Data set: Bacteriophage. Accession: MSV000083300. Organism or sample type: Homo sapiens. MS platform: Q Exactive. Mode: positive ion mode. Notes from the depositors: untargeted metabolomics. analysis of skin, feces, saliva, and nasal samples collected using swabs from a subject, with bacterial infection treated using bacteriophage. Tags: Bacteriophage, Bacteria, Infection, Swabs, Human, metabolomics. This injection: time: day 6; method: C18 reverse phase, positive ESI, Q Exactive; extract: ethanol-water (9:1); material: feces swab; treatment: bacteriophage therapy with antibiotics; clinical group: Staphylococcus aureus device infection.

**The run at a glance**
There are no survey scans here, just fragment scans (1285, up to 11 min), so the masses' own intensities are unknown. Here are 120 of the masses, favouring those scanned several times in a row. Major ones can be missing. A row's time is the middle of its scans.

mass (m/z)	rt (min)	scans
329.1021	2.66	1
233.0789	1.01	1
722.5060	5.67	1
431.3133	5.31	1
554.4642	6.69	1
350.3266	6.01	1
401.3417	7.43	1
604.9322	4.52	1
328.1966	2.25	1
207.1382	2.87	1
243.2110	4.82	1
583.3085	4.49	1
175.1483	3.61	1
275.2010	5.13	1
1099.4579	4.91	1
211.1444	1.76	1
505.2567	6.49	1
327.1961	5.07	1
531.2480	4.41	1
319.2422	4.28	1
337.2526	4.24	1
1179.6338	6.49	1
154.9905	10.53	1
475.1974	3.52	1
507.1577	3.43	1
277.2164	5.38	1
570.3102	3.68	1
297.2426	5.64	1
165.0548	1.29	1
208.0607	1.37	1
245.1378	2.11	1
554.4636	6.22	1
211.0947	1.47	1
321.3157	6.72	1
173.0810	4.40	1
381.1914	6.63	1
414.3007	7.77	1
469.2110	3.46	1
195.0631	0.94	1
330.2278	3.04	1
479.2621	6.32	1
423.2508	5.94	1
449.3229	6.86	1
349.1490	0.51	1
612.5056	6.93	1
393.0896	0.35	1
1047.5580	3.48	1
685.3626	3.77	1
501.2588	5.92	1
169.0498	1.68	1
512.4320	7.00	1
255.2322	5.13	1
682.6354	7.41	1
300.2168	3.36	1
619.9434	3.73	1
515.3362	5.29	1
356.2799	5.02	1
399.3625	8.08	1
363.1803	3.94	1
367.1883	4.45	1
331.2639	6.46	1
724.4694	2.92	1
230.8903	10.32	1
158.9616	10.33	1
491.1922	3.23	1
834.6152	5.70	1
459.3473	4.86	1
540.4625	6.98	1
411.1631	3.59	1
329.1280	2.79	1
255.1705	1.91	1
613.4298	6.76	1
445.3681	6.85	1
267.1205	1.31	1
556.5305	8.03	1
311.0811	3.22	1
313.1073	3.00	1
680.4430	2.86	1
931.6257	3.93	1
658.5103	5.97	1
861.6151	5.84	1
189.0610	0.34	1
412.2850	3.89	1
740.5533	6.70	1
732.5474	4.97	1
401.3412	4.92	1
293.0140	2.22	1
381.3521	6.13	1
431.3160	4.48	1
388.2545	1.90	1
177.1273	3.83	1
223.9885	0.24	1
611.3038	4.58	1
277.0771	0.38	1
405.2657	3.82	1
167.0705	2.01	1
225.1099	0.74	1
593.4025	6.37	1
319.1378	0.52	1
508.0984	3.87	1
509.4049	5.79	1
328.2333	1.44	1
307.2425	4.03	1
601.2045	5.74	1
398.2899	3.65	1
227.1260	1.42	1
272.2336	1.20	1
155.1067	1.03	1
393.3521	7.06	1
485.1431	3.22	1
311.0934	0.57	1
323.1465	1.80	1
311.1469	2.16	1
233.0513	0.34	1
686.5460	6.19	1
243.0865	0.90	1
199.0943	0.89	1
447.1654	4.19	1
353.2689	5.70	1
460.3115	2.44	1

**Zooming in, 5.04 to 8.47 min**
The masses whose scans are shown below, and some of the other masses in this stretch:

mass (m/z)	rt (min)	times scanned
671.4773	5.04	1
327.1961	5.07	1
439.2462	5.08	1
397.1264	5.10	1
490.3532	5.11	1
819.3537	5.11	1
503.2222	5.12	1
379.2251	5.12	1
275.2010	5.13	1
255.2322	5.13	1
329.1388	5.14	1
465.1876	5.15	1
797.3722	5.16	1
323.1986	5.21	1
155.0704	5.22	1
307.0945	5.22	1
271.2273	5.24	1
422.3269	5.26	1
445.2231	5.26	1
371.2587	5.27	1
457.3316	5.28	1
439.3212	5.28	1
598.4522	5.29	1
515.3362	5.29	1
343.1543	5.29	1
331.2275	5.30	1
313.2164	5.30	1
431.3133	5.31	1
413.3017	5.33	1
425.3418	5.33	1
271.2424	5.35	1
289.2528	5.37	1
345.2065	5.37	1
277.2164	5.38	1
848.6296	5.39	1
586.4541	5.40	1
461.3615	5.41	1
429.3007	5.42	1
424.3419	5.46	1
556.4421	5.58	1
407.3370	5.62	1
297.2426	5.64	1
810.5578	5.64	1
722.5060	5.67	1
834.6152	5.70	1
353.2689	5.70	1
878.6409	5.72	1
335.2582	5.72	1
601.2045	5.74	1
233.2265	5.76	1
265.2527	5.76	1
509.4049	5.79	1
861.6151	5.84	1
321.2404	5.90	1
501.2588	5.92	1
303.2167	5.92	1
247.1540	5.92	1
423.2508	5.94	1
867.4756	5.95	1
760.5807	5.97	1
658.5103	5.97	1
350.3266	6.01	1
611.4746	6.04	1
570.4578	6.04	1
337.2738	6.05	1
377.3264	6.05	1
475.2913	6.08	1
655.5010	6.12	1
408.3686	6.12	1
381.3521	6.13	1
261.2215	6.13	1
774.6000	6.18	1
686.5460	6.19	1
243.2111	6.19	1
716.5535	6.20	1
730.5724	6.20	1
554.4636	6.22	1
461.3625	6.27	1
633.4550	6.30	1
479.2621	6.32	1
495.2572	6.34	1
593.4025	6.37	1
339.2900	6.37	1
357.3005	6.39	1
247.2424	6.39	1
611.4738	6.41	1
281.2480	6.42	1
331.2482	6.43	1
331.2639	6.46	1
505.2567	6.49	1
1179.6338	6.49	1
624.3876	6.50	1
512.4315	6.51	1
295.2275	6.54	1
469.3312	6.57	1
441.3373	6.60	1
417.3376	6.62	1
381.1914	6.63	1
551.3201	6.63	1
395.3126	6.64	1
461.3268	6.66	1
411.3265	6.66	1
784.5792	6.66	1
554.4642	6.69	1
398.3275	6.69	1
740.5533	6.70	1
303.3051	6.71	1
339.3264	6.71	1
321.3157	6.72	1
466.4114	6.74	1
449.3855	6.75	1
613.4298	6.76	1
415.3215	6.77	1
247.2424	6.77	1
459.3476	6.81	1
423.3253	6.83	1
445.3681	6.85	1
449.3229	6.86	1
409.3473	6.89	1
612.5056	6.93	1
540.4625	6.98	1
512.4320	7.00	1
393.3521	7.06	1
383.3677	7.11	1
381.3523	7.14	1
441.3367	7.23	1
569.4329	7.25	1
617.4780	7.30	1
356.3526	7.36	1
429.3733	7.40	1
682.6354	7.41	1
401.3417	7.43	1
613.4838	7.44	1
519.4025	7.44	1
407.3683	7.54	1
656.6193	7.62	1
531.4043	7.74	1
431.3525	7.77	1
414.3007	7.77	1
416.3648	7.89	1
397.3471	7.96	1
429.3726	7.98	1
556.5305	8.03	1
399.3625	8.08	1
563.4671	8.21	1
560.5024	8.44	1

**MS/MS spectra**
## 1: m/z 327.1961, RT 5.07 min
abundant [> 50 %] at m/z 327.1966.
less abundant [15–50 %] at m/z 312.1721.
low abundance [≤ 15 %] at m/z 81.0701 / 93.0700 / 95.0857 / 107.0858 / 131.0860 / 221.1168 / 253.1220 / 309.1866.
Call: The ion is C21H27O3+.
Peak assignments: 81.0701: C6H9+ | 93.0700: C7H9+ | 95.0857: C7H11+ | 107.0858: C8H11+ | 131.0860: C10H11+ | 221.1168: C13H17O3+ | 253.1220: C17H17O2+ | 312.1721: C20H24O3+• | 327.1966: precursor

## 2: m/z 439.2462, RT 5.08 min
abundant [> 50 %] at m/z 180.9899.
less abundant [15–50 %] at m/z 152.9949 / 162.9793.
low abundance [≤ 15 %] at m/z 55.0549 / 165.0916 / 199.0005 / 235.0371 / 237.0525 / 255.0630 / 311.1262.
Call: C20H40O8P+; most likely C20H39O8P as [M+H]+. No structure assigned.
Peak assignments: 55.0549: C4H7+ | 152.9949: C3H6O5P+ | 162.9793: C4H4O5P+ | 180.9899: C4H6O6P+ | 199.0005: C4H8O7P+ | 235.0371: C8H12O6P+ | 237.0525: C8H14O6P+ | 311.1262: C12H24O7P+
Candidates for C20H39O8P [M+H]+, with the chance of each: 12% CCCCOC(=O)C(CC(=O)OCCCCO)P(=O)(OCCCC)OCCCC (in silico) | 3% CCCCOC(=O)C(CC(=O)OCC(O)CC)P(=O)(OCCCC)OCCCC (in silico) | 85% something else

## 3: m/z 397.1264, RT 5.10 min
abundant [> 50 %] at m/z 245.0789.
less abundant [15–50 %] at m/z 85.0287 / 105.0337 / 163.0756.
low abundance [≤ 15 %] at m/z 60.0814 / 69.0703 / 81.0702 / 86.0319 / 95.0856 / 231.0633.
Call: C20H22NaO7+; most likely C20H22O7 as [M+Na]+. No structure assigned.
Peak assignments: 85.0287: C4H5O2+ | 105.0337: C7H5O+ | 163.0756: C10H11O2+ | 231.0633: C11H12NaO4+ | 245.0789: C12H14NaO4+

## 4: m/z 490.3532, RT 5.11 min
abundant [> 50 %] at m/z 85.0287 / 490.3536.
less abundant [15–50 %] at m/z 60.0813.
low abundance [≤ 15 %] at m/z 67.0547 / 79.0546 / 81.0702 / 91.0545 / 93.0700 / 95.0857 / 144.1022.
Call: The ion is C29H48NO5+. Likely class: Fatty Acyls.
Peak assignments: 60.0813: C3H10N+ | 67.0547: C5H7+ | 79.0546: C6H7+ | 81.0702: C6H9+ | 85.0287: C4H5O2+ | 91.0545: C7H7+ | 93.0700: C7H9+ | 95.0857: C7H11+ | 144.1022: C7H14NO2+ | 490.3536: precursor

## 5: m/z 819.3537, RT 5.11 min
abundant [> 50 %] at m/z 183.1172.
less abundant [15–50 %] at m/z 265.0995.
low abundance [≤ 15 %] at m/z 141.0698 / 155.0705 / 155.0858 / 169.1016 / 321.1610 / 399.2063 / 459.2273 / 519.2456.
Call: Low-mass fragments fit 169.1016 C13H13+, 155.0858 C12H11+, 155.0705 C8H11O3+, 141.0698 C11H9+.

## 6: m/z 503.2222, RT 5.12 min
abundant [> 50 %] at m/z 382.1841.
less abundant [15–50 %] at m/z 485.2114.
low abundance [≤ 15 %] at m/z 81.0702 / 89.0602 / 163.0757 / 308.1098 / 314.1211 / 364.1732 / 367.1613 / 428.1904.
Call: Mass differences fit H2O to 485.2114. Formula candidates: C20H36N2NaO11+, score 0.70; C26H35N2O6S+, score 0.14. The first would be C20H36N2O11 as [M+Na]+. Assuming C20H36N2NaO11+: assigned ions: 485.2114 C20H34N2NaO10+, 428.1904 C18H31NNaO9+, 382.1841 C17H29NNaO7+, 367.1613 C15H27O10+, 364.1732 C17H27NNaO6+, 89.0602 C4H9O2+.

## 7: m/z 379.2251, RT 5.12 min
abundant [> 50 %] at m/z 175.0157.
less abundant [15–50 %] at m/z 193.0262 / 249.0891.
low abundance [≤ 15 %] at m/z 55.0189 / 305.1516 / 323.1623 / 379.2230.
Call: Formula candidates: C18H36O6P+, score 0.38.

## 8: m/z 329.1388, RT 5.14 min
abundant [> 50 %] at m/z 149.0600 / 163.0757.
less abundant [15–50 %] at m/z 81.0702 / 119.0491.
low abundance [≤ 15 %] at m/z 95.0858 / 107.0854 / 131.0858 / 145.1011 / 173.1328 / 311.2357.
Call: The ion is C19H21O5+.
Peak assignments: 81.0702: C6H9+ | 95.0858: C7H11+ | 107.0854: C8H11+ | 119.0491: C8H7O+ | 131.0858: C10H11+ | 145.1011: C11H13+ | 149.0600: C9H9O2+ | 163.0757: C10H11O2+ | 173.1328: C13H17+

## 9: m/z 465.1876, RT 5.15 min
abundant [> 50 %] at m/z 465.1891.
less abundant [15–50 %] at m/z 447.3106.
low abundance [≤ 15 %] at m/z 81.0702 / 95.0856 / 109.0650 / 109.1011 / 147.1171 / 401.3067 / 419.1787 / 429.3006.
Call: Low-mass fragments fit 147.1171 C11H15+, 109.1011 C8H13+, 109.0650 C7H9O+, 95.0856 C7H11+, 81.0702 C6H9+.

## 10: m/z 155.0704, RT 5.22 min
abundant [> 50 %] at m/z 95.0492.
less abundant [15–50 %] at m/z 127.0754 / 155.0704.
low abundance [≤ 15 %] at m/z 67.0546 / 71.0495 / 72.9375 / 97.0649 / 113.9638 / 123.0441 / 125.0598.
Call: Level 3: related to the [M+H]+ ion of 3,4-Dimethoxy-5-hydroxybenzaldehyde, COc1cc(C=O)cc(O)c1OC, with -CO (-27.9949 Da). Ion C8H11O3+, neutral C8H10O3. Treat the relationship as a lead only.
Peak assignments: 67.0546: C5H7+ | 95.0492: C6H7O+ | 123.0441: C7H7O2+ | 127.0754: C7H11O2+ | 155.0704: precursor

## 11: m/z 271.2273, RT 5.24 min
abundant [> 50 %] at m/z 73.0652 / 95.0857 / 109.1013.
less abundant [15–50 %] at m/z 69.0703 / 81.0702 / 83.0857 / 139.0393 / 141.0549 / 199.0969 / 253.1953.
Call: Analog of FA 18:2;O; mass difference -26.0157, -C2H2. Likely C16H30O3, observed as [M+H]+. The scaffold is a hypothesis.
Peak assignments: 69.0703: C5H9+ | 73.0652: C4H9O+ | 81.0702: C6H9+ | 83.0857: C6H11+ | 95.0857: C7H11+ | 109.1013: C8H13+

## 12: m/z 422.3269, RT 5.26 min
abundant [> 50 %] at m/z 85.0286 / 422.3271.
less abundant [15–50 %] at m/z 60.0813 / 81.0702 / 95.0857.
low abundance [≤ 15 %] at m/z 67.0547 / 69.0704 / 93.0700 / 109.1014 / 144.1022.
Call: The ion is C25H44NO4+. Likely class: Fatty Acyls.
Peak assignments: 60.0813: C3H10N+ | 67.0547: C5H7+ | 69.0704: C5H9+ | 81.0702: C6H9+ | 85.0286: C4H5O2+ | 93.0700: C7H9+ | 95.0857: C7H11+ | 109.1014: C8H13+ | 144.1022: C7H14NO2+ | 422.3271: precursor

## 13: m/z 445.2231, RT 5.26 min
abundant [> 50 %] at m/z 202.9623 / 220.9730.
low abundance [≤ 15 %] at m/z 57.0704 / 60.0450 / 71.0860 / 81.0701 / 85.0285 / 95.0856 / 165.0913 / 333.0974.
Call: Tentatively Docusate, CCCCC(CC)COC(=O)CC(C(=O)OCC(CC)CCCC)S(=O)(=O)O or a related isomer (C20H38O7S, [M+Na]+).
Peak assignments: 57.0704: C4H9+ | 71.0860: C5H11+ | 81.0701: C6H9+ | 85.0285: C4H5O2+ | 95.0856: C7H11+ | 165.0913: C10H13O2+ | 202.9623: C4H4NaO6S+ | 220.9730: C4H6NaO7S+ | 333.0974: C12H22NaO7S+
Candidates for C20H38O7S [M+Na]+, with the chance of each: 29% Docusate, CCCCC(CC)COC(=O)CC(C(=O)OCC(CC)CCCC)S(=O)(=O)O | 5% 1,4-di(octan-3-yloxy)-1,4-dioxobutane-2-sulfonic acid, CCCCCC(CC)OC(=O)CC(C(=O)OC(CC)CCCCC)S(=O)(=O)O | 4% 1,4-di(octan-2-yloxy)-1,4-dioxobutane-2-sulfonic acid, CCCCCCC(C)OC(=O)CC(C(=O)OC(C)CCCCCC)S(=O)(=O)O | 4% CCCCCC(C)(C)OC(=O)CC(C(=O)OC(C)(C)CCCCC)S(=O)(=O)O | 58% something else

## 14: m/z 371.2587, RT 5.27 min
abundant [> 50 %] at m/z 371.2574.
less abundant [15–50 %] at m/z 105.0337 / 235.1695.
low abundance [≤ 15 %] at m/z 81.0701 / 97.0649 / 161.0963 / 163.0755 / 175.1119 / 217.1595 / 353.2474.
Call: C24H35O3+; most likely C24H34O3 as [M+H]+. No structure assigned.
Peak assignments: 81.0701: C6H9+ | 97.0649: C6H9O+ | 105.0337: C7H5O+ | 161.0963: C11H13O+ | 163.0755: C10H11O2+ | 175.1119: C12H15O+ | 217.1595: C15H21O+ | 235.1695: C15H23O2+ | 353.2474: C24H33O2+ | 371.2574: precursor
Candidates for C24H34O3 [M+H]+, with the chance of each: 28% 3-oxochola-4,6-dien-24-oate, CC(CCC(=O)O)C1CCC2C3C=CC4=CC(=O)CCC4(C)C3CCC12C | 72% something else

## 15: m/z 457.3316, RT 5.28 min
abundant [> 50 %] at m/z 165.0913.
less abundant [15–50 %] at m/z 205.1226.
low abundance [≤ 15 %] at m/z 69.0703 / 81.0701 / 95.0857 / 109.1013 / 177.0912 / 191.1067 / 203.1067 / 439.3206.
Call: The ion is C29H45O4+. Likely class: Prenol lipids.
Peak assignments: 69.0703: C5H9+ | 81.0701: C6H9+ | 95.0857: C7H11+ | 109.1013: C8H13+ | 165.0913: C10H13O2+ | 177.0912: C11H13O2+ | 191.1067: C12H15O2+ | 203.1067: C13H15O2+ | 205.1226: C13H17O2+ | 439.3206: C29H43O3+

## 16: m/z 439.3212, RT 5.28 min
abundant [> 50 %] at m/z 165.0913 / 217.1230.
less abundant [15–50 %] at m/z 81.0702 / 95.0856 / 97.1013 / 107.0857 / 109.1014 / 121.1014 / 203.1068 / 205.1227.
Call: Best ion formula, uncertain: C29H43O3+. Likely class: Prenol lipids.
Peak assignments: 81.0702: C6H9+ | 95.0856: C7H11+ | 97.1013: C7H13+ | 107.0857: C8H11+ | 109.1014: C8H13+ | 121.1014: C9H13+ | 165.0913: C10H13O2+ | 203.1068: C13H15O2+ | 205.1227: C13H17O2+ | 217.1230: C14H17O2+

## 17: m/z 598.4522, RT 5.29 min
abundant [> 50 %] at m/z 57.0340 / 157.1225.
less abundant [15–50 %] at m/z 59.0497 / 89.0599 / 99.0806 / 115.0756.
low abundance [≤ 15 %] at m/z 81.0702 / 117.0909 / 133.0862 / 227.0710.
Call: C30H64NO10+; most likely C30H60O10 as [M+NH4]+. No structure assigned.
Peak assignments: 57.0340: C3H5O+ | 59.0497: C3H7O+ | 81.0702: C6H9+ | 89.0599: C4H9O2+ | 99.0806: C6H11O+ | 115.0756: C6H11O2+ | 117.0909: C6H13O2+ | 133.0862: C6H13O3+ | 157.1225: C9H17O2+
Candidates for C30H60O10 [M+NH4]+, with the chance of each: 7% C=CCOCC(C)OCC(C)OCC(C)OCC(C)OCC(C)OCC(C)OCC(C)OCC(C)OCC(C)O (in silico) | 4% C=CCOC(C)COC(C)COC(C)COC(C)COC(C)COC(C)COC(C)COC(C)COC(C)CO (in silico) | 89% something else

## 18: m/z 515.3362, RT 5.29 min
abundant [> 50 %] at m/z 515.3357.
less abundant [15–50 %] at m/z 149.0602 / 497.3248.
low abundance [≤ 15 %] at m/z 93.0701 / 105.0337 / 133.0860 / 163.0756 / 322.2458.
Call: Mass differences fit H2O to 497.3248. Low-mass fragments fit 133.0860 C6H13O3+, 93.0701 C7H9+. Possible markers: 133.0860 (polyethylene glycol unit).

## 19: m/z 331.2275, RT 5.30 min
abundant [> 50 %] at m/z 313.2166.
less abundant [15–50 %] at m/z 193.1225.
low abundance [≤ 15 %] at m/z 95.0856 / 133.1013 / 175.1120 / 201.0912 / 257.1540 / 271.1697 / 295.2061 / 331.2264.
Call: Tentatively 11-Hydroxy-THC, CCCCCc1cc(O)c2c(c1)OC(C)(C)C1CCC(CO)=CC21 or a related isomer (C21H30O3, [M+H]+).
Peak assignments: 95.0856: C7H11+ | 133.1013: C10H13+ | 175.1120: C12H15O+ | 193.1225: C12H17O2+ | 201.0912: C13H13O2+ | 257.1540: C17H21O2+ | 271.1697: C18H23O2+ | 295.2061: C21H27O+ | 313.2166: C21H29O2+ | 331.2264: precursor
Candidates for C21H30O3 [M+H]+, with the chance of each: 37% 11-Hydroxy-THC, CCCCCc1cc(O)c2c(c1)OC(C)(C)C1CCC(CO)=CC21 | 18% 7-Hydroxycannabidiol, C=C(C)C1CCC(CO)=CC1c1c(O)cc(CCCCC)cc1O | 11% 8-Hydroxy-delta-9-THC, CCCCCc1cc(O)c2c(c1)OC(C)(C)C1CC(O)C(C)=CC21 | 9% 6beta-hydroxycannabidiol, C=C(C)C1CC(O)C(C)=CC1c1c(O)cc(CCCCC)cc1O | 4% CCCCCc1cc(O)c2c(c1)OC(C)(C)C1CC=C(C)C(O)C21 | 21% something else

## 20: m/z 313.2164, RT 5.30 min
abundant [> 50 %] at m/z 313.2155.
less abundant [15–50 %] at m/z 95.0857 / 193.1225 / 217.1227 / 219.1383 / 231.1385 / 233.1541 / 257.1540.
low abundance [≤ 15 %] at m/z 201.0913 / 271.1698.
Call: Appears at about the same time as scan 19, and the two masses fit one molecule, C21H30O3, as [M+H]+ there and [M+H-H2O]+ here. The ion is then C21H29O2+.
Peak assignments: 95.0857: C7H11+ | 193.1225: C12H17O2+ | 201.0913: C13H13O2+ | 217.1227: C14H17O2+ | 219.1383: C14H19O2+ | 231.1385: C15H19O2+ | 233.1541: C15H21O2+ | 257.1540: C17H21O2+ | 271.1698: C18H23O2+ | 313.2155: precursor

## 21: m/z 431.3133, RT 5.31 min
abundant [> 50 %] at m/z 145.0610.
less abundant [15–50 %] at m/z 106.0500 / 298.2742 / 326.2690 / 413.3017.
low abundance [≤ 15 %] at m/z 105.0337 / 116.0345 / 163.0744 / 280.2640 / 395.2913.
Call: C22H43N2O6+; most likely C22H42N2O6 as [M+H]+. No structure assigned. Likely class: Carboxylic acids and derivatives.
Peak assignments: 105.0337: C7H5O+ | 106.0500: C3H8NO3+ | 116.0345: C4H6NO3+ | 145.0610: C5H9N2O3+ | 280.2640: C18H34NO+ | 298.2742: C18H36NO2+ | 326.2690: C19H36NO3+ | 395.2913: C22H39N2O4+ | 413.3017: C22H41N2O5+

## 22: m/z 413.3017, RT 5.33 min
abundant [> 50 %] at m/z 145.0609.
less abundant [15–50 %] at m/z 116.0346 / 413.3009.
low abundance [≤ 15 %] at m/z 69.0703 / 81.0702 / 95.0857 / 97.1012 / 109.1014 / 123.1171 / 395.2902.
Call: Appears at about the same time as scan 21, and the two masses fit one molecule, C22H42N2O6, as [M+H]+ there and [M+H-H2O]+ here. The ion is then C22H41N2O5+.
Peak assignments: 69.0703: C5H9+ | 81.0702: C6H9+ | 95.0857: C7H11+ | 97.1012: C7H13+ | 109.1014: C8H13+ | 116.0346: C4H6NO3+ | 123.1171: C9H15+ | 145.0609: C5H9N2O3+ | 395.2902: C22H39N2O4+ | 413.3009: precursor

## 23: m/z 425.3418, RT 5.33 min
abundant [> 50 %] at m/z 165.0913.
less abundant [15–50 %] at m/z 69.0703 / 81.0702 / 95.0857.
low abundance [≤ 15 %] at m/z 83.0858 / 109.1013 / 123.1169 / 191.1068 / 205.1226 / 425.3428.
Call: Tentatively alpha-Tocotrienol, CC(C)=CCCC(C)=CCCC(C)=CCCC1(C)CCc2c(C)c(O)c(C)c(C)c2O1 (C29H44O2, [M+H]+). Likely class: Prenol lipids.
Peak assignments: 69.0703: C5H9+ | 81.0702: C6H9+ | 83.0858: C6H11+ | 95.0857: C7H11+ | 109.1013: C8H13+ | 123.1169: C9H15+ | 165.0913: C10H13O2+ | 191.1068: C12H15O2+ | 205.1226: C13H17O2+ | 425.3428: precursor
Candidates for C29H44O2 [M+H]+, with the chance of each: 67% alpha-Tocotrienol, CC(C)=CCCC(C)=CCCC(C)=CCCC1(C)CCc2c(C)c(O)c(C)c(C)c2O1 | 3% C=CC(=C(C)CCC=C(C)CCCC(C)C)C1(C)CCc2c(C)c(O)c(C)c(C)c2O1 | 30% something else

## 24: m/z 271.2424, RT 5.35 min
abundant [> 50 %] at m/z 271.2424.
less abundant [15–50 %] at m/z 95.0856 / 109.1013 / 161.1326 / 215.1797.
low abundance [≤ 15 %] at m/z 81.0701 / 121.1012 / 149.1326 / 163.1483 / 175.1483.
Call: The ion is C20H31+.
Peak assignments: 81.0701: C6H9+ | 95.0856: C7H11+ | 109.1013: C8H13+ | 121.1012: C9H13+ | 149.1326: C11H17+ | 161.1326: C12H17+ | 163.1483: C12H19+ | 175.1483: C13H19+ | 215.1797: C16H23+ | 271.2424: precursor

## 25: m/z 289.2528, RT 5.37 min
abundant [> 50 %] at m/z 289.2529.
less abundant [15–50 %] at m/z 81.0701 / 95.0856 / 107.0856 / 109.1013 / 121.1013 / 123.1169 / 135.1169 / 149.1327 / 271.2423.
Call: The ion is C20H33O+.
Peak assignments: 81.0701: C6H9+ | 95.0856: C7H11+ | 107.0856: C8H11+ | 109.1013: C8H13+ | 121.1013: C9H13+ | 123.1169: C9H15+ | 135.1169: C10H15+ | 149.1327: C11H17+ | 271.2423: C20H31+ | 289.2529: precursor

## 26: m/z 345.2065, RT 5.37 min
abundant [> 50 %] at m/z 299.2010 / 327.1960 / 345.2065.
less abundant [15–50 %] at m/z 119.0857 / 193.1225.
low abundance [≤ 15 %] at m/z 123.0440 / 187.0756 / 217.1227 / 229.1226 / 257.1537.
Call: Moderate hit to 11-Nor-9-carboxy-.DELTA.9-THC, CC1(C)Oc2cc(CCCCC)cc(O)c2C2C=C(C(=O)O)CCC21; C21H28O4 as [M+H]+. The formula is firmer than the structure. Class: Organoheterocyclic compounds / Benzopyrans.
Peak assignments: 119.0857: C9H11+ | 123.0440: C7H7O2+ | 187.0756: C12H11O2+ | 193.1225: C12H17O2+ | 217.1227: C14H17O2+ | 229.1226: C15H17O2+ | 257.1537: C17H21O2+ | 299.2010: C20H27O2+ | 327.1960: C21H27O3+ | 345.2065: precursor

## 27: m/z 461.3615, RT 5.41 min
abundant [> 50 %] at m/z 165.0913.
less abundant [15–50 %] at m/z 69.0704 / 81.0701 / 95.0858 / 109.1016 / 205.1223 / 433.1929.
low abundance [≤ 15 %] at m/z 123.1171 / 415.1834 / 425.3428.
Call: C29H49O4+; most likely C29H48O4 as [M+H]+. No structure assigned. Likely class: Prenol lipids.
Peak assignments: 69.0704: C5H9+ | 81.0701: C6H9+ | 95.0858: C7H11+ | 109.1016: C8H13+ | 123.1171: C9H15+ | 165.0913: C10H13O2+ | 205.1223: C13H17O2+ | 425.3428: C29H45O2+
Candidates for C29H48O4 [M+H]+, with the chance of each: 29% 13'-carboxy-alpha-tocopherol, Cc1c(C)c2c(c(C)c1O)CCC(C)(CCCC(C)CCCC(C)CCCC(C)C(=O)O)O2 | 71% something else

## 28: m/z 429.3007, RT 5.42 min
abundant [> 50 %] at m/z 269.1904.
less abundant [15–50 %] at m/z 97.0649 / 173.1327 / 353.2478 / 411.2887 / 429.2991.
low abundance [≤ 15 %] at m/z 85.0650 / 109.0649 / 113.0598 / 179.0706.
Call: The ion is C27H41O4+.
Peak assignments: 85.0650: C5H9O+ | 97.0649: C6H9O+ | 109.0649: C7H9O+ | 113.0598: C6H9O2+ | 173.1327: C13H17+ | 179.0706: C10H11O3+ | 269.1904: C19H25O+ | 353.2478: C24H33O2+ | 411.2887: C27H39O3+ | 429.2991: precursor

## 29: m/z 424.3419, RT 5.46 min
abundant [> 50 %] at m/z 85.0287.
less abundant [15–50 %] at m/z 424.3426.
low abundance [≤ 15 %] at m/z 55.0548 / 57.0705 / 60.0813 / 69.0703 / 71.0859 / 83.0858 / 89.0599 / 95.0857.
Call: The ion is C25H46NO4+. Likely class: Fatty Acyls.
Peak assignments: 55.0548: C4H7+ | 57.0705: C4H9+ | 60.0813: C3H10N+ | 69.0703: C5H9+ | 71.0859: C5H11+ | 83.0858: C6H11+ | 85.0287: C4H5O2+ | 95.0857: C7H11+ | 424.3426: precursor

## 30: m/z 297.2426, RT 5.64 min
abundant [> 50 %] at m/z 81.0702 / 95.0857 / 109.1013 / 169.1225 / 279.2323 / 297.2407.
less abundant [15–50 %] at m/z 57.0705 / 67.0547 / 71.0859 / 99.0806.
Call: C18H32O3, [M+H]+: FA 18:2;O or an isomer (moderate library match). (fatty acid).
Peak assignments: 57.0705: C4H9+ | 67.0547: C5H7+ | 71.0859: C5H11+ | 81.0702: C6H9+ | 95.0857: C7H11+ | 99.0806: C6H11O+ | 109.1013: C8H13+ | 169.1225: C10H17O2+ | 279.2323: C18H31O2+ | 297.2407: precursor

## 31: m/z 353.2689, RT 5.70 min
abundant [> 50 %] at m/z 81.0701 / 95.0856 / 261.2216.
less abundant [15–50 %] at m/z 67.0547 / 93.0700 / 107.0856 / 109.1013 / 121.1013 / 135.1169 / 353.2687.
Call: Lipid MG 18:3 (C21H36O4, [M+H]+); chains and positions are not fixed.
Peak assignments: 67.0547: C5H7+ | 81.0701: C6H9+ | 93.0700: C7H9+ | 95.0856: C7H11+ | 107.0856: C8H11+ | 109.1013: C8H13+ | 121.1013: C9H13+ | 135.1169: C10H15+ | 261.2216: C18H29O+ | 353.2687: precursor

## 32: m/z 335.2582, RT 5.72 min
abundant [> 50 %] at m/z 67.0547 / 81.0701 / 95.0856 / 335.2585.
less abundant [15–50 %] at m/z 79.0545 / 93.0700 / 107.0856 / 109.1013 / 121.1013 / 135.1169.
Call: Appears at about the same time as scan 31, and together they fit one molecule, C21H36O4, as [M+H]+ there and [M+H-H2O]+ here. That would make the ion C21H35O3+.
Peak assignments: 67.0547: C5H7+ | 79.0545: C6H7+ | 81.0701: C6H9+ | 93.0700: C7H9+ | 95.0856: C7H11+ | 107.0856: C8H11+ | 109.1013: C8H13+ | 121.1013: C9H13+ | 135.1169: C10H15+ | 335.2585: precursor

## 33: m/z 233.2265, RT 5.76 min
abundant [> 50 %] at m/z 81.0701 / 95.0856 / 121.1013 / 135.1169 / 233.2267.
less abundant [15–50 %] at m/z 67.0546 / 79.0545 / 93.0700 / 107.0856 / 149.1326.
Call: The ion is C17H29+.
Peak assignments: 67.0546: C5H7+ | 79.0545: C6H7+ | 81.0701: C6H9+ | 93.0700: C7H9+ | 95.0856: C7H11+ | 107.0856: C8H11+ | 121.1013: C9H13+ | 135.1169: C10H15+ | 149.1326: C11H17+ | 233.2267: precursor

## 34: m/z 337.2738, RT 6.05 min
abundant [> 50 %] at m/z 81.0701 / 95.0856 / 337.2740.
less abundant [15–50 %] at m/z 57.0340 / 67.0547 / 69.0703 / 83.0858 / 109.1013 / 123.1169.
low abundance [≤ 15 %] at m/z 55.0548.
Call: The ion is C21H37O3+.
Peak assignments: 55.0548: C4H7+ | 57.0340: C3H5O+ | 67.0547: C5H7+ | 69.0703: C5H9+ | 81.0701: C6H9+ | 83.0858: C6H11+ | 95.0856: C7H11+ | 109.1013: C8H13+ | 123.1169: C9H15+ | 337.2740: precursor

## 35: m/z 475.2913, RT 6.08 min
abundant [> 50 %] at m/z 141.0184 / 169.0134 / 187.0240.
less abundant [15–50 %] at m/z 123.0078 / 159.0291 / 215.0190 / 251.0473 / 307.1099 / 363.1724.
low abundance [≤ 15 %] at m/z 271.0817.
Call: C24H43O9+; most likely C24H42O9 as [M+H]+. No structure assigned. Likely class: Carboxylic acids and derivatives.
Peak assignments: 141.0184: C6H5O4+ | 159.0291: C6H7O5+ | 169.0134: C7H5O5+ | 187.0240: C7H7O6+ | 215.0190: C8H7O7+

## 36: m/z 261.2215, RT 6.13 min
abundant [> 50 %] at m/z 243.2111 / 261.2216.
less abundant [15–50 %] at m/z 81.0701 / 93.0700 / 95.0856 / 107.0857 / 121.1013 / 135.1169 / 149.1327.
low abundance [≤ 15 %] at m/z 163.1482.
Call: Tentatively the lipid FA 18:3 (C18H30O2, [M+H-H2O]+).
Peak assignments: 81.0701: C6H9+ | 93.0700: C7H9+ | 95.0856: C7H11+ | 107.0857: C8H11+ | 121.1013: C9H13+ | 135.1169: C10H15+ | 149.1327: C11H17+ | 163.1482: C12H19+ | 243.2111: C18H27+ | 261.2216: precursor

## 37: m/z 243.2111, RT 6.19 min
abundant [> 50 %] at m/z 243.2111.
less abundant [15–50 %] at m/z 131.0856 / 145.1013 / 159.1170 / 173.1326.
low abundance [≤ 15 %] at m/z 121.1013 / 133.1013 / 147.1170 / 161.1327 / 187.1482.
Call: Appears at about the same time as scan 36, and the two masses fit one molecule, C18H30O2, as [M+H-H2O]+ there and [M+H-2H2O]+ here. So this ion is probably C18H27+.
Peak assignments: 121.1013: C9H13+ | 131.0856: C10H11+ | 133.1013: C10H13+ | 145.1013: C11H13+ | 147.1170: C11H15+ | 159.1170: C12H15+ | 161.1327: C12H17+ | 173.1326: C13H17+ | 187.1482: C14H19+ | 243.2111: precursor

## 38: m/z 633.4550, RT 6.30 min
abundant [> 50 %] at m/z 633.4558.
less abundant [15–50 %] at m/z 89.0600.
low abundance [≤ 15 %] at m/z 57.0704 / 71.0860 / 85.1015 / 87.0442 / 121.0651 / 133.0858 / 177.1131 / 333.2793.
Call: C32H66NaO10+; most likely C32H66O10 as [M+Na]+. No structure assigned. Likely class: Organooxygen compounds. Another ion of the same compound would help confirm this.
Peak assignments: 57.0704: C4H9+ | 71.0860: C5H11+ | 85.1015: C6H13+ | 87.0442: C4H7O2+ | 89.0600: C4H9O2+ | 121.0651: C8H9O+ | 133.0858: C6H13O3+ | 177.1131: C8H17O4+ | 333.2793: C22H37O2+ | 633.4558: precursor

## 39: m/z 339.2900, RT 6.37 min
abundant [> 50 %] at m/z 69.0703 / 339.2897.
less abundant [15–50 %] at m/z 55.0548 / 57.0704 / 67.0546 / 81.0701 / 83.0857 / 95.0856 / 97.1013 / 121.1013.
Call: The ion is C21H39O3+. Likely class: Glycerolipids.
Peak assignments: 55.0548: C4H7+ | 57.0704: C4H9+ | 67.0546: C5H7+ | 69.0703: C5H9+ | 81.0701: C6H9+ | 83.0857: C6H11+ | 95.0856: C7H11+ | 97.1013: C7H13+ | 121.1013: C9H13+ | 339.2897: precursor

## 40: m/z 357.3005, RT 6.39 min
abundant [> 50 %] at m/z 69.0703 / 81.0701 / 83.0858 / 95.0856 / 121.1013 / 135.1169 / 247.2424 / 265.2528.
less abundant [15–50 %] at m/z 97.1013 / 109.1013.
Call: Tentatively the lipid MG 18:1 (C21H40O4, [M+H]+).
Peak assignments: 69.0703: C5H9+ | 81.0701: C6H9+ | 83.0858: C6H11+ | 95.0856: C7H11+ | 97.1013: C7H13+ | 109.1013: C8H13+ | 121.1013: C9H13+ | 135.1169: C10H15+ | 247.2424: C18H31+ | 265.2528: C18H33O+

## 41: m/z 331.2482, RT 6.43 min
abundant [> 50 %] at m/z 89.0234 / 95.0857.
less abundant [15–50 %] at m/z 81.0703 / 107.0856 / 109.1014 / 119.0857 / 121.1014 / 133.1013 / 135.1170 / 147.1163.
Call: Best ion formula, uncertain: C18H35O5+.
Peak assignments: 81.0703: C6H9+ | 89.0234: C3H5O3+ | 95.0857: C7H11+ | 107.0856: C8H11+ | 109.1014: C8H13+ | 119.0857: C9H11+ | 121.1014: C9H13+ | 133.1013: C10H13+ | 135.1170: C10H15+ | 147.1163: C11H15+

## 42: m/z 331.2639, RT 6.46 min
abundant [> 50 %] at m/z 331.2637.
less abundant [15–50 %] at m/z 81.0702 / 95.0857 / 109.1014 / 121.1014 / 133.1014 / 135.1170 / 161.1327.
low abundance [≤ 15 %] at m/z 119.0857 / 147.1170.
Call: Tentatively the lipid FA 22:4;O (C22H36O3, [M+H-H2O]+).
Peak assignments: 81.0702: C6H9+ | 95.0857: C7H11+ | 109.1014: C8H13+ | 119.0857: C9H11+ | 121.1014: C9H13+ | 133.1014: C10H13+ | 135.1170: C10H15+ | 147.1170: C11H15+ | 161.1327: C12H17+ | 331.2637: precursor

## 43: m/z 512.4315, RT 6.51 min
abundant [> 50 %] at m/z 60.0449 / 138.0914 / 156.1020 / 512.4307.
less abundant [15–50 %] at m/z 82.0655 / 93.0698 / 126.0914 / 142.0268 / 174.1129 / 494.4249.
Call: Formula candidates: C30H58NO5+, score 0.89. Assuming C30H58NO5+: fragment formulas: 174.1129 C8H16NO3+, 156.1020 C8H14NO2+, 93.0698 C7H9+.

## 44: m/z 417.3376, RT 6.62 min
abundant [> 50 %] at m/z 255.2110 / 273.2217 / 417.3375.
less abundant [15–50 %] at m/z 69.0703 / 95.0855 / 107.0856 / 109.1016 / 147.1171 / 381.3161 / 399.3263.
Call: C27H45O3+; most likely C27H44O3 as [M+H]+. No structure assigned. Likely class: Steroids and steroid derivatives.
Peak assignments: 69.0703: C5H9+ | 95.0855: C7H11+ | 107.0856: C8H11+ | 109.1016: C8H13+ | 147.1171: C11H15+ | 255.2110: C19H27+ | 273.2217: C19H29O+ | 381.3161: C27H41O+ | 399.3263: C27H43O2+ | 417.3375: precursor

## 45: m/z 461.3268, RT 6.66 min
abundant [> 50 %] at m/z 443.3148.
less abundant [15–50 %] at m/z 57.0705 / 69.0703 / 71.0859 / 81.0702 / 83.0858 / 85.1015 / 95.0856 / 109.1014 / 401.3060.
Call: The ion is C28H45O5+.
Peak assignments: 57.0705: C4H9+ | 69.0703: C5H9+ | 71.0859: C5H11+ | 81.0702: C6H9+ | 83.0858: C6H11+ | 85.1015: C6H13+ | 95.0856: C7H11+ | 109.1014: C8H13+ | 401.3060: C26H41O3+ | 443.3148: C28H43O4+

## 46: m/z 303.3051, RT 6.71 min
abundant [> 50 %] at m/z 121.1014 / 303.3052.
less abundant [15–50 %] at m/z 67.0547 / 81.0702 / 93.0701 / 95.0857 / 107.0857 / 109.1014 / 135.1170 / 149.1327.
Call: The ion is C22H39+.
Peak assignments: 67.0547: C5H7+ | 81.0702: C6H9+ | 93.0701: C7H9+ | 95.0857: C7H11+ | 107.0857: C8H11+ | 109.1014: C8H13+ | 121.1014: C9H13+ | 135.1170: C10H15+ | 149.1327: C11H17+ | 303.3052: precursor

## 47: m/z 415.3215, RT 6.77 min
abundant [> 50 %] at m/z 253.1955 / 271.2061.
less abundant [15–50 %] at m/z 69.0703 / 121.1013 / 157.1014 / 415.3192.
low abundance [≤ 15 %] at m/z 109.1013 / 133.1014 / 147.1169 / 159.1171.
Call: [M+H]+ of diosgenin (C27H42O3); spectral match. CC1CCC2(OC1)OC1CC3C4CC=C5CC(O)CCC5(C)C4CCC3(C)C1C2C. Class: Prenol lipids.
Peak assignments: 109.1013: C8H13+ | 121.1013: C9H13+ | 133.1014: C10H13+ | 147.1169: C11H15+ | 157.1014: C12H13+ | 159.1171: C12H15+ | 253.1955: C19H25+ | 271.2061: C19H27O+ | 415.3192: precursor

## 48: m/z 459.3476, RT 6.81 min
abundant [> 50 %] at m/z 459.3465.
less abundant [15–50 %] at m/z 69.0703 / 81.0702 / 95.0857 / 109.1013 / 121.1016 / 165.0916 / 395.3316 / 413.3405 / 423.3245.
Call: The ion is C29H47O4+. Likely class: Steroids and steroid derivatives.
Peak assignments: 69.0703: C5H9+ | 81.0702: C6H9+ | 95.0857: C7H11+ | 109.1013: C8H13+ | 121.1016: C9H13+ | 165.0916: C10H13O2+ | 395.3316: C28H43O+ | 459.3465: precursor

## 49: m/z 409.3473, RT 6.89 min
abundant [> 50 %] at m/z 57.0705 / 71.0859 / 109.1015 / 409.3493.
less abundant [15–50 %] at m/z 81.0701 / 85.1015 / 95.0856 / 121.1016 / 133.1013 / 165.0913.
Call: Best ion formula, uncertain: C29H45O+.
Peak assignments: 57.0705: C4H9+ | 71.0859: C5H11+ | 81.0701: C6H9+ | 85.1015: C6H13+ | 95.0856: C7H11+ | 109.1015: C8H13+ | 121.1016: C9H13+ | 133.1013: C10H13+ | 409.3493: precursor

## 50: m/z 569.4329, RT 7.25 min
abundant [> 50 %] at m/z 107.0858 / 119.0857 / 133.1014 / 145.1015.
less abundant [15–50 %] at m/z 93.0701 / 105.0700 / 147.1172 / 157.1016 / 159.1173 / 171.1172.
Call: Low-mass fragments fit 171.1172 C13H15+, 159.1173 C12H15+, 157.1016 C12H13+, 147.1172 C11H15+, 145.1015 C11H13+, 133.1014 C10H13+, 119.0857 C9H11+, 107.0858 C8H11+, 105.0700 C8H9+, 93.0701 C7H9+. Formula candidates: C35H57N2O4+, score 0.30.

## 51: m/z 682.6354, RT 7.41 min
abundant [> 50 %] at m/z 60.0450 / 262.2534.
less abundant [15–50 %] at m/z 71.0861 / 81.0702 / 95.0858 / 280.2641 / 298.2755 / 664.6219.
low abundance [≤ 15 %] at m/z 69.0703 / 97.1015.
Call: C42H84NO5+; most likely C42H83NO5 as [M+H]+. No structure assigned.
Peak assignments: 60.0450: C2H6NO+ | 69.0703: C5H9+ | 71.0861: C5H11+ | 81.0702: C6H9+ | 95.0858: C7H11+ | 97.1015: C7H13+ | 262.2534: C18H32N+ | 280.2641: C18H34NO+ | 298.2755: C18H36NO2+

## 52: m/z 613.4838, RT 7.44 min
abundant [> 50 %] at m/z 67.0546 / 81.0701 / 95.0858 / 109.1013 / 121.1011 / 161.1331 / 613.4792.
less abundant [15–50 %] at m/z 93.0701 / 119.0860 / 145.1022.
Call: Best ion formula, uncertain: C39H65O5+.
Peak assignments: 67.0546: C5H7+ | 81.0701: C6H9+ | 93.0701: C7H9+ | 95.0858: C7H11+ | 109.1013: C8H13+ | 119.0860: C9H11+ | 121.1011: C9H13+ | 145.1022: C11H13+ | 161.1331: C12H17+ | 613.4792: precursor

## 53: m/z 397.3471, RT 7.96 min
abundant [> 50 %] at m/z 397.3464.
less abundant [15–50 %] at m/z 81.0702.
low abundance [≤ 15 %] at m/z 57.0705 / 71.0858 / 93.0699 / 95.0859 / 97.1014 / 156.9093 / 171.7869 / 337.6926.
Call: Best ion formula, uncertain: C28H45O+.
Peak assignments: 57.0705: C4H9+ | 71.0858: C5H11+ | 81.0702: C6H9+ | 93.0699: C7H9+ | 95.0859: C7H11+ | 97.1014: C7H13+ | 397.3464: precursor
Candidates for C28H44O [M+H]+, with the chance of each: 16% CC(C)CCCC(C)C1CCC2C3CC45C=CC(=O)C4CCC5(C)C3CCC12C | 12% CC(C)C(C)C=CC(C)C1CCC2C3CC(=O)C45CC4CCC5(C)C3CCC12C | 8% CC(C)CCCC(C)C1CCC2C3CC(C=O)=C4C=CCCC4(C)C3CCC12C | 7% campesta-3,5-dien-7-one, CC(C)C(C)CCC(C)C1CCC2C3C(=O)C=C4C=CCCC4(C)C3CCC12C | 57% something else

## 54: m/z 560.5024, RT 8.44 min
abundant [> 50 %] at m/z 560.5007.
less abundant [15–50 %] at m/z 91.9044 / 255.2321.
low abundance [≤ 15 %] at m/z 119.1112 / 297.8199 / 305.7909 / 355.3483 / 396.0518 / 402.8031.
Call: The ion is C34H67NNaO3+. Another ion of the same compound would help confirm this.

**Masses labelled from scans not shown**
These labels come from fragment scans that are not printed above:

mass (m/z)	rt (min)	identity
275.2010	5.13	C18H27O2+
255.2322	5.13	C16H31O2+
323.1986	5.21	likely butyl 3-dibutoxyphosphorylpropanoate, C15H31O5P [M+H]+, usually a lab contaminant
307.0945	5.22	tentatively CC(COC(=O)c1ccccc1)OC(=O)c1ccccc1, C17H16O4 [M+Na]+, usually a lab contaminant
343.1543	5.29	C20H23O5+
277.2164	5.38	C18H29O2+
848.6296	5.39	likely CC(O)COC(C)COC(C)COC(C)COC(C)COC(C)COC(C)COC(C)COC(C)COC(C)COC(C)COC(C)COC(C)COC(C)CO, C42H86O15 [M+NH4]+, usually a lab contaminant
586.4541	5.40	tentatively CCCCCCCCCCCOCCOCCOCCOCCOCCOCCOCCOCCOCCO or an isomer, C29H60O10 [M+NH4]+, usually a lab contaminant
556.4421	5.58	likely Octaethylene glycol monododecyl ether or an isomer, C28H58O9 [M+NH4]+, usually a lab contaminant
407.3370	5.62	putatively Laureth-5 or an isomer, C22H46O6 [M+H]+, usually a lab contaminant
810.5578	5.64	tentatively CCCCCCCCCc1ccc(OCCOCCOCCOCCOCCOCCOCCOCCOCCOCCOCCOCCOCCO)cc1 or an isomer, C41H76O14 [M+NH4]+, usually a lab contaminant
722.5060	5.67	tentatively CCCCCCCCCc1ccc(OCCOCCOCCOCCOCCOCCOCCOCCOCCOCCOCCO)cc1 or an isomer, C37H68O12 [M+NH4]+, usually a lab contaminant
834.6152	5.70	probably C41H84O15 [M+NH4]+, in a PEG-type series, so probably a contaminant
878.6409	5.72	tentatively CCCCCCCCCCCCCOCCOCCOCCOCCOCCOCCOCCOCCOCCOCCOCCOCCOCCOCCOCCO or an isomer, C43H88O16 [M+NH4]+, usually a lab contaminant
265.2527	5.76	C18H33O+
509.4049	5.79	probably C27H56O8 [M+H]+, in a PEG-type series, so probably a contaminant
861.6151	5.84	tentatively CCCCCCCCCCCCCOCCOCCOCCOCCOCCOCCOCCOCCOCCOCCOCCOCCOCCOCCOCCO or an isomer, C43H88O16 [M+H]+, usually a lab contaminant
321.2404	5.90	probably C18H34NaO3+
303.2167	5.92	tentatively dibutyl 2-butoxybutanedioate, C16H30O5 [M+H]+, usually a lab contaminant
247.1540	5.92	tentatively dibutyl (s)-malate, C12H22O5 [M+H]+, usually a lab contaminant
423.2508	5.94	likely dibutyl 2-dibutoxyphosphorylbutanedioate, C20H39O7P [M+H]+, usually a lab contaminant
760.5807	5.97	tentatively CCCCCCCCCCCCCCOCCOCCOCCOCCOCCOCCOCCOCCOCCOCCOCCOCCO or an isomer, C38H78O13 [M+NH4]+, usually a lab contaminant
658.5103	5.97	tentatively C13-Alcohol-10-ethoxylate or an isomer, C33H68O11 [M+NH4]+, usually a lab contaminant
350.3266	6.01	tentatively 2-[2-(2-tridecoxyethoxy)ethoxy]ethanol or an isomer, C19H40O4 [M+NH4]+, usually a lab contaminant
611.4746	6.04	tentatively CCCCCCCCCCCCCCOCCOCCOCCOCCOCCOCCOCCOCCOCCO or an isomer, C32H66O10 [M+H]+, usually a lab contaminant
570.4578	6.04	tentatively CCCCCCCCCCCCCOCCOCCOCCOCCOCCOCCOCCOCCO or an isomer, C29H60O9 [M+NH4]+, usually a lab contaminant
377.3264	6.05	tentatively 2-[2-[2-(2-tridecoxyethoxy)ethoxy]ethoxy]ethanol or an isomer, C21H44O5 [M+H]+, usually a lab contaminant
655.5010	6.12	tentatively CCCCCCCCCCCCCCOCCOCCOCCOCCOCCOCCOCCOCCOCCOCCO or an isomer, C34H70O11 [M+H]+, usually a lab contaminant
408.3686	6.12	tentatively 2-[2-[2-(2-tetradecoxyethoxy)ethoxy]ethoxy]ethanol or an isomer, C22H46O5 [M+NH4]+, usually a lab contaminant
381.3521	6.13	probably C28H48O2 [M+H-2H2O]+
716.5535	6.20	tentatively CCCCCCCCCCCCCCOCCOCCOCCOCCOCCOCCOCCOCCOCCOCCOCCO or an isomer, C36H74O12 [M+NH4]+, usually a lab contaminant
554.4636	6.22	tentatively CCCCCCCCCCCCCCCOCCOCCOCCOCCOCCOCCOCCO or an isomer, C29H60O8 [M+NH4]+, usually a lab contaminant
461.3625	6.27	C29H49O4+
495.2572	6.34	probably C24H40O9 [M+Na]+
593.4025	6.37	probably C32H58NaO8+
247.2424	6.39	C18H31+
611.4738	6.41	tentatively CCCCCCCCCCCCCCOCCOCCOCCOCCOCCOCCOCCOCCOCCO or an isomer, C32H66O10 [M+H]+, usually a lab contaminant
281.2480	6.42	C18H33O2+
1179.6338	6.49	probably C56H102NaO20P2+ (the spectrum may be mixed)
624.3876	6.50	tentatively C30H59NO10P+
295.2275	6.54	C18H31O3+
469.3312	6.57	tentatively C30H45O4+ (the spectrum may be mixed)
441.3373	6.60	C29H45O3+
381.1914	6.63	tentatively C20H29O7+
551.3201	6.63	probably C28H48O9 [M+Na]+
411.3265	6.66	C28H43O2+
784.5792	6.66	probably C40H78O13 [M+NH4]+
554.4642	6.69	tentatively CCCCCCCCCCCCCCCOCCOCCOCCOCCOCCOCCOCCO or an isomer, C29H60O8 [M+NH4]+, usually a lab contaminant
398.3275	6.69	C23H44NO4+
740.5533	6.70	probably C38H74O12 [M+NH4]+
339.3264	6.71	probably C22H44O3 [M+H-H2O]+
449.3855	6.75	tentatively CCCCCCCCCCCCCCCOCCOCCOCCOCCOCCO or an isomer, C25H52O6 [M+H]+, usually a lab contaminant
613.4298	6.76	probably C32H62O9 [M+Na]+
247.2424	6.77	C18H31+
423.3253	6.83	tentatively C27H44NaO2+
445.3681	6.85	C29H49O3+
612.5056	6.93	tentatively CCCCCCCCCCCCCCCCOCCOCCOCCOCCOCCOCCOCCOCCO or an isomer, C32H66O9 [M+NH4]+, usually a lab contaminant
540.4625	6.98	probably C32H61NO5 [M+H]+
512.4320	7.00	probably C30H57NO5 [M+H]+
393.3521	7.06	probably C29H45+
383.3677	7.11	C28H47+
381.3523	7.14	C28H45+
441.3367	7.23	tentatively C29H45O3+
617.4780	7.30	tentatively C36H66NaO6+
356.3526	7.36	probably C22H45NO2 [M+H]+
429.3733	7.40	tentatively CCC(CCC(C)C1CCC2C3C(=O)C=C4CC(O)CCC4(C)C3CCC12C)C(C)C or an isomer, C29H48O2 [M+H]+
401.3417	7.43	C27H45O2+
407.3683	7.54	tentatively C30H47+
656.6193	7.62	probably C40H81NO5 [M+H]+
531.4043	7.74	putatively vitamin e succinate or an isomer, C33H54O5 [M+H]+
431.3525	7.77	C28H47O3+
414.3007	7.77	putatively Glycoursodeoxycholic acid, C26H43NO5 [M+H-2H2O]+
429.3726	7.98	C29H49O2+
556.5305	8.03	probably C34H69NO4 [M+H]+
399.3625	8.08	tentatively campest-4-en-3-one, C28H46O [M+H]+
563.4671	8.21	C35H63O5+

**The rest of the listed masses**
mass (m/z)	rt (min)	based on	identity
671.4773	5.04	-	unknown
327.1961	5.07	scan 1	C21H27O3+
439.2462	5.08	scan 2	probably C20H39O8P [M+H]+
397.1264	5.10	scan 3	probably C20H22O7 [M+Na]+
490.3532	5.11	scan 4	C29H48NO5+
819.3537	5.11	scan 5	unknown
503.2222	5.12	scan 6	unknown
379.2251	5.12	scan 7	unknown
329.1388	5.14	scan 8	C19H21O5+
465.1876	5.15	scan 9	unknown
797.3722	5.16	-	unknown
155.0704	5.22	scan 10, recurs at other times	probably C8H10O3 [M+H]+ (perhaps background, or a peak's tail)
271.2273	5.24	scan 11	probably C16H30O3 [M+H]+
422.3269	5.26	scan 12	C25H44NO4+
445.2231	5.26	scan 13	tentatively Docusate or an isomer, C20H38O7S [M+Na]+, usually a lab contaminant
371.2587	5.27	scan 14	probably C24H34O3 [M+H]+
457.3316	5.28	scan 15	C29H45O4+
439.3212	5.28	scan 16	tentatively C29H43O3+
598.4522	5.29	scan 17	probably C30H60O10 [M+NH4]+
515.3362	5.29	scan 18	unknown
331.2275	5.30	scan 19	tentatively 11-Hydroxy-THC or an isomer, C21H30O3 [M+H]+
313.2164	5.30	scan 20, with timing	probably [M+H-H2O]+ of the molecule that gives 331.2275 (tentatively 11-Hydroxy-THC or an isomer)
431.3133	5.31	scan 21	probably C22H42N2O6 [M+H]+
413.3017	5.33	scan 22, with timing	probably [M+H-H2O]+ of the molecule that gives 431.3133 (C22H42N2O6)
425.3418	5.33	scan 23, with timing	tentatively alpha-Tocotrienol, C29H44O2 [M+H]+, though it may just be [M+H-2H2O]+ of the molecule that gives 461.3615 (C29H48O4)
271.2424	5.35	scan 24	C20H31+
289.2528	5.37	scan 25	C20H33O+
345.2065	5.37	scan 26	tentatively 11-Nor-9-carboxy-.DELTA.9-THC or an isomer, C21H28O4 [M+H]+
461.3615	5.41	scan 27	probably C29H48O4 [M+H]+
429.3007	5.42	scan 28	C27H41O4+
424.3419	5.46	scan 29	C25H46NO4+
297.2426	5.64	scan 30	tentatively FA 18:2;O or an isomer, C18H32O3 [M+H]+
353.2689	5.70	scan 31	MG 18:3, C21H36O4 [M+H]+
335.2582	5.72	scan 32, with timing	probably [M+H-H2O]+ of the molecule that gives 353.2689 (MG 18:3)
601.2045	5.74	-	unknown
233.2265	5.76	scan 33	C17H29+
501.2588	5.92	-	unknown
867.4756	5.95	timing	probably [2M+Na]+ of the molecule that gives 423.2508 (likely dibutyl 2-dibutoxyphosphorylbutanedioate), usually a lab contaminant
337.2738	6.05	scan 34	C21H37O3+
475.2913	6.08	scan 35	probably C24H42O9 [M+H]+
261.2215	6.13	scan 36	tentatively FA 18:3, C18H30O2 [M+H-H2O]+
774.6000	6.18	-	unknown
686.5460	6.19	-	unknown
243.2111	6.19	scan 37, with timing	probably [M+H-2H2O]+ of the molecule that gives 261.2215 (tentatively FA 18:3)
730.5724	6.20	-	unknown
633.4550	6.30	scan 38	probably C32H66O10 [M+Na]+
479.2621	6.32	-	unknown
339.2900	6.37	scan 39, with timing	probably [M+H-H2O]+ of the molecule that gives 357.3005 (tentatively MG 18:1)
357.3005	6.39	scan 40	tentatively MG 18:1, C21H40O4 [M+H]+
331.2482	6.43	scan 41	tentatively C18H35O5+
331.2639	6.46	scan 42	tentatively FA 22:4;O, C22H36O3 [M+H-H2O]+
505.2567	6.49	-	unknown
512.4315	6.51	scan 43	unknown
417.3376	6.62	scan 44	probably C27H44O3 [M+H]+
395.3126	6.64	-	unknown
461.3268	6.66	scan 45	C28H45O5+
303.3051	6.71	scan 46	C22H39+
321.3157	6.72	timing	probably [M+H-2H2O]+ of the molecule that gives 339.3264 (C22H44O3)
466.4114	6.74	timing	probably [M+NH4]+ of the molecule that gives 449.3855 (tentatively CCCCCCCCCCCCCCCOCCOCCOCCOCCOCCO or an isomer), usually a lab contaminant
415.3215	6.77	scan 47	putatively diosgenin, C27H42O3 [M+H]+
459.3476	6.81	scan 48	C29H47O4+
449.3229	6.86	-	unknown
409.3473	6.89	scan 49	tentatively C29H45O+
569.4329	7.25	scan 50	unknown
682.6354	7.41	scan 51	probably C42H83NO5 [M+H]+
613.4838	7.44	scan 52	tentatively C39H65O5+
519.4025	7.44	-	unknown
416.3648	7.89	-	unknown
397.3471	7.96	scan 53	tentatively C28H45O+
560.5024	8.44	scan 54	probably C34H67NNaO3+

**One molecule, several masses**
- At 5.30 min, 2 masses probably come from one molecule, tentatively 11-Hydroxy-THC or an isomer (C21H30O3): 331.2275 [M+H]+ and 313.2164 [M+H-H2O]+.
- At 5.31 min, 2 masses probably come from one molecule, C22H42N2O6: 431.3133 [M+H]+ and 413.3017 [M+H-H2O]+.
- At 5.70 min, 2 masses probably come from one molecule, MG 18:3 (C21H36O4): 353.2689 [M+H]+ and 335.2582 [M+H-H2O]+.
- At 5.94 min, 2 masses probably come from one molecule, likely dibutyl 2-dibutoxyphosphorylbutanedioate (C20H39O7P), usually a lab contaminant: 423.2508 [M+H]+ and 867.4756 [2M+Na]+.
- At 6.13 min, 2 masses probably come from one molecule, tentatively FA 18:3 (C18H30O2): 261.2215 [M+H-H2O]+ and 243.2111 [M+H-2H2O]+.
- At 6.39 min, 2 masses probably come from one molecule, tentatively MG 18:1 (C21H40O4): 357.3005 [M+H]+ and 339.2900 [M+H-H2O]+.
- At 6.71 min, 2 masses probably come from one molecule, C22H44O3: 339.3264 [M+H-H2O]+ and 321.3157 [M+H-2H2O]+.
- At 6.75 min, 2 masses probably come from one molecule, tentatively CCCCCCCCCCCCCCCOCCOCCOCCOCCOCCO or an isomer (C25H52O6), usually a lab contaminant: 449.3855 [M+H]+ and 466.4114 [M+NH4]+.